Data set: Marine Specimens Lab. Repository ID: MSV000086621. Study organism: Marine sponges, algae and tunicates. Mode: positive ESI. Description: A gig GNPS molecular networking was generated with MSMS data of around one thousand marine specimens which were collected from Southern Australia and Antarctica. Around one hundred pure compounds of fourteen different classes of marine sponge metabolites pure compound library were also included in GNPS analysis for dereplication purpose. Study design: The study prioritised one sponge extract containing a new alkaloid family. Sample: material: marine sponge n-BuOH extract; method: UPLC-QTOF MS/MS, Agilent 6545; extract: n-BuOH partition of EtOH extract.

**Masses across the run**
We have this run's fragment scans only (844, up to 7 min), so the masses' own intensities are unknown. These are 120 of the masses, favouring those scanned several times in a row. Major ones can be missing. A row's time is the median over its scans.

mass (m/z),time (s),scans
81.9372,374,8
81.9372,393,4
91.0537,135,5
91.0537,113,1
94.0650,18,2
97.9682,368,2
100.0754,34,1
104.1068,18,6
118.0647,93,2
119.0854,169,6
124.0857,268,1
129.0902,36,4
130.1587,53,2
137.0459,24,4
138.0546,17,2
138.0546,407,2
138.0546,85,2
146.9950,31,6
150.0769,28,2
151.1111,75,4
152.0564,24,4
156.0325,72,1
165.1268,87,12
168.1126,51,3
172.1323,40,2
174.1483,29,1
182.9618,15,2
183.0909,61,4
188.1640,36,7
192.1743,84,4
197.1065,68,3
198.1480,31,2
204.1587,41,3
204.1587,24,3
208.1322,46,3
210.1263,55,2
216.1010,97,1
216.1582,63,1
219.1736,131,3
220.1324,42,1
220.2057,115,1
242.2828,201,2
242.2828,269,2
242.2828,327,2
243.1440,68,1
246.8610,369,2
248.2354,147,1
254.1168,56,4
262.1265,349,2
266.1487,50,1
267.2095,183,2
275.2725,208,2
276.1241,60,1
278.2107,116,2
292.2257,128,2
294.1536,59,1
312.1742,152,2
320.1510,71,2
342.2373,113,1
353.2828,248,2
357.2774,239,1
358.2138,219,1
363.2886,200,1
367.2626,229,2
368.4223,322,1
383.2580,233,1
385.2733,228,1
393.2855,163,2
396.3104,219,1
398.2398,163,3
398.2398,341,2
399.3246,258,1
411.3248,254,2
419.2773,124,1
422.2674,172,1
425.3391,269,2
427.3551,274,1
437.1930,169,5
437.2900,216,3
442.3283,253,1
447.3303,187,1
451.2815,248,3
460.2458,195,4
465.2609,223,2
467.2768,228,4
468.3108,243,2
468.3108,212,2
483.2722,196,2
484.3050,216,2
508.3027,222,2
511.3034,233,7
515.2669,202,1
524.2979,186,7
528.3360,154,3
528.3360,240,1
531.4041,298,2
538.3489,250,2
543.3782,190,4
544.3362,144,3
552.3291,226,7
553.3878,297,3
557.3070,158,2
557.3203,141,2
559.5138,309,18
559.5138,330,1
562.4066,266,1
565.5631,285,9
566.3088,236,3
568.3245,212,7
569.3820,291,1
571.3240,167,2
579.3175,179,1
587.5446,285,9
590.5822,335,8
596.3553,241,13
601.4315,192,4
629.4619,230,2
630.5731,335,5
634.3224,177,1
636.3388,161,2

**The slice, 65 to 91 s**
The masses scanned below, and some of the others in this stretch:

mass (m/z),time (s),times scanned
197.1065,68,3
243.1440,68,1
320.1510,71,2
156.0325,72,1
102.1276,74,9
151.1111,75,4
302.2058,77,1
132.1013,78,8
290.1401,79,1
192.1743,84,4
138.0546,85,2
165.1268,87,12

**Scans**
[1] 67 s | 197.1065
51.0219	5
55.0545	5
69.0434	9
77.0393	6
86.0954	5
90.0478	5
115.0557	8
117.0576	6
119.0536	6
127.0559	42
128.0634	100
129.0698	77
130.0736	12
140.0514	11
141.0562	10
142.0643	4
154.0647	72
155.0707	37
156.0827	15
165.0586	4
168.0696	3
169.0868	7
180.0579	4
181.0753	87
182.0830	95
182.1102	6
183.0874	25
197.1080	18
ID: Likely formula C13H12N2 ([M+H]+, ion C13H13N2+). (p = 0.97).
Annotated peaks:
51.0219: C4H3+ (C9H10N2 lost)
55.0545: C4H7+ (C9H6N2 lost)
69.0434: C3H5N2+ (C10H8 lost)
77.0393: C6H5+ (C7H8N2 lost)
129.0698: C10H9+ (C3H4N2 lost)
154.0647: C11H8N+ (C2H5N lost)
181.0753: C12H9N2+ (CH4 lost)
197.1080: C13H13N2+ precursor

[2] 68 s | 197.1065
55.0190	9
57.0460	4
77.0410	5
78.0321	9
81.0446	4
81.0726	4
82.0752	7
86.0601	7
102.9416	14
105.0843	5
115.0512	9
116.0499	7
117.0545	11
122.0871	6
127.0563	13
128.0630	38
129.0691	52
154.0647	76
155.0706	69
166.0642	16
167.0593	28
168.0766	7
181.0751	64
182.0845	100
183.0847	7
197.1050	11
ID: Likely formula C13H12N2 ([M+H]+, ion C13H13N2+). (p = 0.95).
Annotated peaks:
57.0460: C2H5N2+ (C11H8 lost)
81.0446: C4H5N2+ (C9H8 lost)
116.0499: C8H6N+ (C5H7N lost)
129.0691: C10H9+ (C3H4N2 lost)
154.0647: C11H8N+ (C2H5N lost)
166.0642: C12H8N+ (CH5N lost)
167.0593: C11H7N2+ (C2H6 lost)
181.0751: C12H9N2+ (CH4 lost)
197.1050: C13H13N2+ precursor

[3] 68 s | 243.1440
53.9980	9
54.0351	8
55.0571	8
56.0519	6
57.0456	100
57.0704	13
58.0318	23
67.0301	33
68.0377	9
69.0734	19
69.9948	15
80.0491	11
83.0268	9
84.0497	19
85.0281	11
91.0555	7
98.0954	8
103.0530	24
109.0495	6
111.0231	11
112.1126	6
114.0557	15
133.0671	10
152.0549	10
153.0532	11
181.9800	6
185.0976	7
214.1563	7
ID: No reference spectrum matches. Candidate ion formulas, none certain: C10H19N4O3+ 0.13. By mass alone: 114.0557 C5H8NO2+, 112.1126 C7H14N+, 98.0954 C6H12N+, 67.0301 C3H3N2+, 57.0704 C4H9+, 57.0456 C2H5N2+.

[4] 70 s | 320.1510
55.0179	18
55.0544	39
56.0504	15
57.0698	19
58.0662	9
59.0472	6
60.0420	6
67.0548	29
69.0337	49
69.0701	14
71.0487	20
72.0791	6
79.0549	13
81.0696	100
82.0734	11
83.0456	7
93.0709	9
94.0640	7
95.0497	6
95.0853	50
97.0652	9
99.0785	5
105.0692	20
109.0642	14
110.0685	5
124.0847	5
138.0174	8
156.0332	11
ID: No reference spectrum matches. Candidate ion formulas, none certain: C14H26NO5S+ 0.61; C17H22NO5+ 0.14; C17H23ClN3O+ 0.11. The first would be C14H25NO5S as [M+H]+. Under C14H26NO5S+: fragments: 156.0332 C3H10NO4S+, 138.0174 C6H4NO3+, 109.0642 C7H9O+, 105.0692 C8H9+, 97.0652 C6H9O+, 95.0853 C7H11+, 95.0497 C6H7O+, 94.0640 C6H8N+, 93.0709 C7H9+, 81.0696 C6H9+, 79.0549 C6H7+, 71.0487 C4H7O+, 69.0701 C5H9+, 69.0337 C4H5O+, 67.0548 C5H7+, 58.0662 C3H8N+, 57.0698 C4H9+, 56.0504 C3H6N+, 55.0544 C4H7+, 55.0179 C3H3O+.

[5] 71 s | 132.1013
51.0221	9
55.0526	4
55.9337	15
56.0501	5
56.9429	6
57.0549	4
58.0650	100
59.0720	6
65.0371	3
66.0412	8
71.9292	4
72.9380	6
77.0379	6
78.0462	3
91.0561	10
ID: Composition C6H14NO2+; not identified further. (p = 1.00). Class: Carboxylic acids and derivatives.
Annotated peaks:
51.0221: C4H3+
56.0501: C3H6N+ (C3H8O2 lost)
58.0650: C3H8N+ (C3H6O2 lost)

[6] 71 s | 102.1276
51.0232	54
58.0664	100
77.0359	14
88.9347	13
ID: Likely formula C6H15N ([M+H]+, ion C6H16N+). (p = 0.95).
Chance of each structure for C6H15N [M+H]+:
Triethylamine, CCN(CC)CC: 0.38
1,3-Dimethylbutylamine, CC(C)CC(C)N: 0.09
N,N-dimethylbutylamine, CCCCN(C)C: 0.08
hexylamine, CCCCCCN: 0.07
none of these: 0.38
Annotated peaks:
58.0664: C3H8N+ (C3H8 lost)

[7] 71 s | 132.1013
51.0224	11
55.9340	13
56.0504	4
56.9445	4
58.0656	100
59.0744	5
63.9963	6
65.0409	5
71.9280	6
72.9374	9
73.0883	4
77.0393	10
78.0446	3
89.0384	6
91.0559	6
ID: Composition C6H14NO2+; not identified further. (p = 1.00). Class: Carboxylic acids and derivatives.
Annotated peaks:
51.0224: C4H3+
58.0656: C3H8N+ (C3H6O2 lost)

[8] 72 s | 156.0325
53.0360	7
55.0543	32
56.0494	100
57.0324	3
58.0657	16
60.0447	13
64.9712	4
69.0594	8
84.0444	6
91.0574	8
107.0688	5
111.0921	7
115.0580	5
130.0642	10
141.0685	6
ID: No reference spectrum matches. Formula: undetermined. By mass alone: 60.0447 C2H6NO+, 58.0657 C3H8N+.

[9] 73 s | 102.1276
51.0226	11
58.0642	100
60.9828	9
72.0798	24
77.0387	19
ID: Likely formula C6H15N ([M+H]+, ion C6H16N+). (p = 0.98).
Chance of each structure for C6H15N [M+H]+:
Triethylamine, CCN(CC)CC: 0.38
hexylamine, CCCCCCN: 0.06
N,N-dimethylbutylamine, CCCCN(C)C: 0.05
none of these: 0.51
Annotated peaks:
58.0642: C3H8N+ (C3H8 lost)
72.0798: C4H10N+ (C2H6 lost)

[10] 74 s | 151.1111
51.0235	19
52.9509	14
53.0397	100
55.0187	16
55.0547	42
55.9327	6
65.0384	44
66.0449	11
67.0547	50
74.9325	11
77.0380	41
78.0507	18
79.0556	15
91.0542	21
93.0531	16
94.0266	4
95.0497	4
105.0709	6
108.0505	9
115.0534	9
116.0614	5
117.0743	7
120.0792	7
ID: Composition C10H15O+; not identified further. (p = 1.00).
Chance of each structure for C10H14O [M+H]+:
2,4,7-decatrienal, CCC=CCC=CC=CC=O: 0.10
none of these: 0.90
Annotated peaks:
51.0235: C4H3+ (C6H12O lost)
53.0397: C4H5+ (C6H10O lost)
55.0187: C3H3O+ (C7H12 lost)
55.0547: C4H7+ (C6H8O lost)
65.0384: C5H5+ (C5H10O lost)
67.0547: C5H7+ (C5H8O lost)
77.0380: C6H5+ (C4H10O lost)
79.0556: C6H7+ (C4H8O lost)
91.0542: C7H7+ (C3H8O lost)
105.0709: C8H9+ (C2H6O lost)

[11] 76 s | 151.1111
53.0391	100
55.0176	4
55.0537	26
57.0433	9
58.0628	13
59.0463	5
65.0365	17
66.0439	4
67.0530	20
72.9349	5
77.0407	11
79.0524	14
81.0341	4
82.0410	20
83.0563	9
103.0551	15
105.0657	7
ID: Composition C10H15O+; not identified further. (p = 1.00).
Chance of each structure for C10H14O [M+H]+:
2,4,7-decatrienal, CCC=CCC=CC=CC=O: 0.10
none of these: 0.90
Annotated peaks:
53.0391: C4H5+ (C6H10O lost)
55.0537: C4H7+ (C6H8O lost)
67.0530: C5H7+ (C5H8O lost)
103.0551: C8H7+

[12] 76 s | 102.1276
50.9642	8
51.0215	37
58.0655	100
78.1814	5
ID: Likely formula C6H15N ([M+H]+, ion C6H16N+). (p = 0.96). Class: Organonitrogen compounds.
Chance of each structure for C6H15N [M+H]+:
Triethylamine, CCN(CC)CC: 0.38
1,3-Dimethylbutylamine, CC(C)CC(C)N: 0.11
Dipropylamine, CCCNCCC: 0.10
N,N-dimethylbutylamine, CCCCN(C)C: 0.06
none of these: 0.35
Annotated peaks:
58.0655: C3H8N+ (C3H8 lost)

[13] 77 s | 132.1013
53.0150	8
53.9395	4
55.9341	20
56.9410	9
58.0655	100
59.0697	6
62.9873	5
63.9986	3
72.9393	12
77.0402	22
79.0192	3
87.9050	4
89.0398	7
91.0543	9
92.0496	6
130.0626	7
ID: Composition C6H14NO2+; not identified further. (p = 1.00).
Annotated peaks:
58.0655: C3H8N+ (C3H6O2 lost)

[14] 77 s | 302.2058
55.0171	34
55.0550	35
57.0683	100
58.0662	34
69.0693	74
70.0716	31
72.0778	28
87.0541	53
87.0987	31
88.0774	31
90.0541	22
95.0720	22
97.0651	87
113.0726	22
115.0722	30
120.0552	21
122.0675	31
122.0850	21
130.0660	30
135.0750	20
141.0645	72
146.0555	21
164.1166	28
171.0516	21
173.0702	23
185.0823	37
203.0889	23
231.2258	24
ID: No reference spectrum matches. Formula: undetermined. By mass alone: 90.0541 C3H8NO2+, 87.0541 C3H7N2O+, 69.0693 C5H9+, 58.0662 C3H8N+, 55.0550 C4H7+, 55.0171 C3H3O+.

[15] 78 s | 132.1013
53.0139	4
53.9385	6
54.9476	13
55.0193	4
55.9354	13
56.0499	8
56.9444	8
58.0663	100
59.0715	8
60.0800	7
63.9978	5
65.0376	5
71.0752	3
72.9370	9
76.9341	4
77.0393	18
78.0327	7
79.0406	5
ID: Composition C6H14NO2+; not identified further. (p = 1.00).
Annotated peaks:
56.0499: C3H6N+ (C3H8O2 lost)
58.0663: C3H8N+ (C3H6O2 lost)
60.0800: C3H10N+ (C3H4O2 lost)
65.0376: C5H5+

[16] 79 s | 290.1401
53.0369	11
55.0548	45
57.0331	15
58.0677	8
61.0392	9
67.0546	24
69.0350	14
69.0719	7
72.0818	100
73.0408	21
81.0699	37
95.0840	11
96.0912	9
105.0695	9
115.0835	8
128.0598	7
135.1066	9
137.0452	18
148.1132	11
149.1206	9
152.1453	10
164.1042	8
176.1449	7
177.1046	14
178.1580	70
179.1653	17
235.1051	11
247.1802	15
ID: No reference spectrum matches. Formula: undetermined. By mass alone: 81.0699 C6H9+, 73.0408 C2H5N2O+, 72.0818 C4H10N+, 67.0546 C5H7+, 57.0331 C3H5O+, 55.0548 C4H7+.

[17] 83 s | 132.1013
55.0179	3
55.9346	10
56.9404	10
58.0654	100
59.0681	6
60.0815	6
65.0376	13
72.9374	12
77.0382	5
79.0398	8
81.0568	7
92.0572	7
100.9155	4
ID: Likely formula C6H13NO2 ([M+H]+, ion C6H14NO2+). (p = 0.70).
Annotated peaks:
58.0654: C3H8N+ (C3H6O2 lost)
60.0815: C3H10N+ (C3H4O2 lost)
65.0376: C5H5+

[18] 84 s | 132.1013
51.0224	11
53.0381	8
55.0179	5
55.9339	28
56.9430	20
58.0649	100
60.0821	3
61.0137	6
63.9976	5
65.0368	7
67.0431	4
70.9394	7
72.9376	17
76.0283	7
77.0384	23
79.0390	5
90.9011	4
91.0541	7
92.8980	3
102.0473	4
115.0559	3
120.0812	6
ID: Composition C6H14NO2+; not identified further. (p = 1.00). Class: Carboxylic acids and derivatives.
Annotated peaks:
51.0224: C4H3+
53.0381: C4H5+
55.0179: C3H3O+
58.0649: C3H8N+ (C3H6O2 lost)

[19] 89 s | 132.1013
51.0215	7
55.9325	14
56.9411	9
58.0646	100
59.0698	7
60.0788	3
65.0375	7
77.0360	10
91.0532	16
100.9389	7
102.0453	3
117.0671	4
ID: Composition C6H14NO2+; not identified further. This scan alone may not settle the call. (p = 0.98).
Chance of each structure:
(3-hydroxy-2-oxopropyl)-trimethylazanium, C[N+](C)(C)CC(=O)CO as [M]+: 0.04
Alanine betaine, CC(C(=O)[O-])[N+](C)(C)C as [M]+: 0.04
(2-methoxy-2-oxoethyl)-trimethylazanium, COC(=O)C[N+](C)(C)C as [M]+: 0.03
none of these: 0.89
Annotated peaks:
51.0215: C4H3+
58.0646: C3H8N+ (C3H6O2 lost)
65.0375: C5H5+

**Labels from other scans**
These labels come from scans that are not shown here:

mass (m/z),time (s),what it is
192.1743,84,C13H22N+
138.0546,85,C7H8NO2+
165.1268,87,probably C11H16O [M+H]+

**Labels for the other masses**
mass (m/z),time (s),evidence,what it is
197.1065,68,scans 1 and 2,probably C13H12N2 [M+H]+
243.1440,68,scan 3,no label
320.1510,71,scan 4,no label
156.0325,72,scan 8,no label
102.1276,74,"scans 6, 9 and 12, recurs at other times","probably C6H15N [M+H]+ (perhaps background, or a peak's tail)"
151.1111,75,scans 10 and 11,C10H15O+
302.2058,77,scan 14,no label
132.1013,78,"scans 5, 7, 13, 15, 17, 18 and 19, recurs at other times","probably C6H13NO2 [M+H]+ (perhaps background, or a peak's tail)"
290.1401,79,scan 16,no label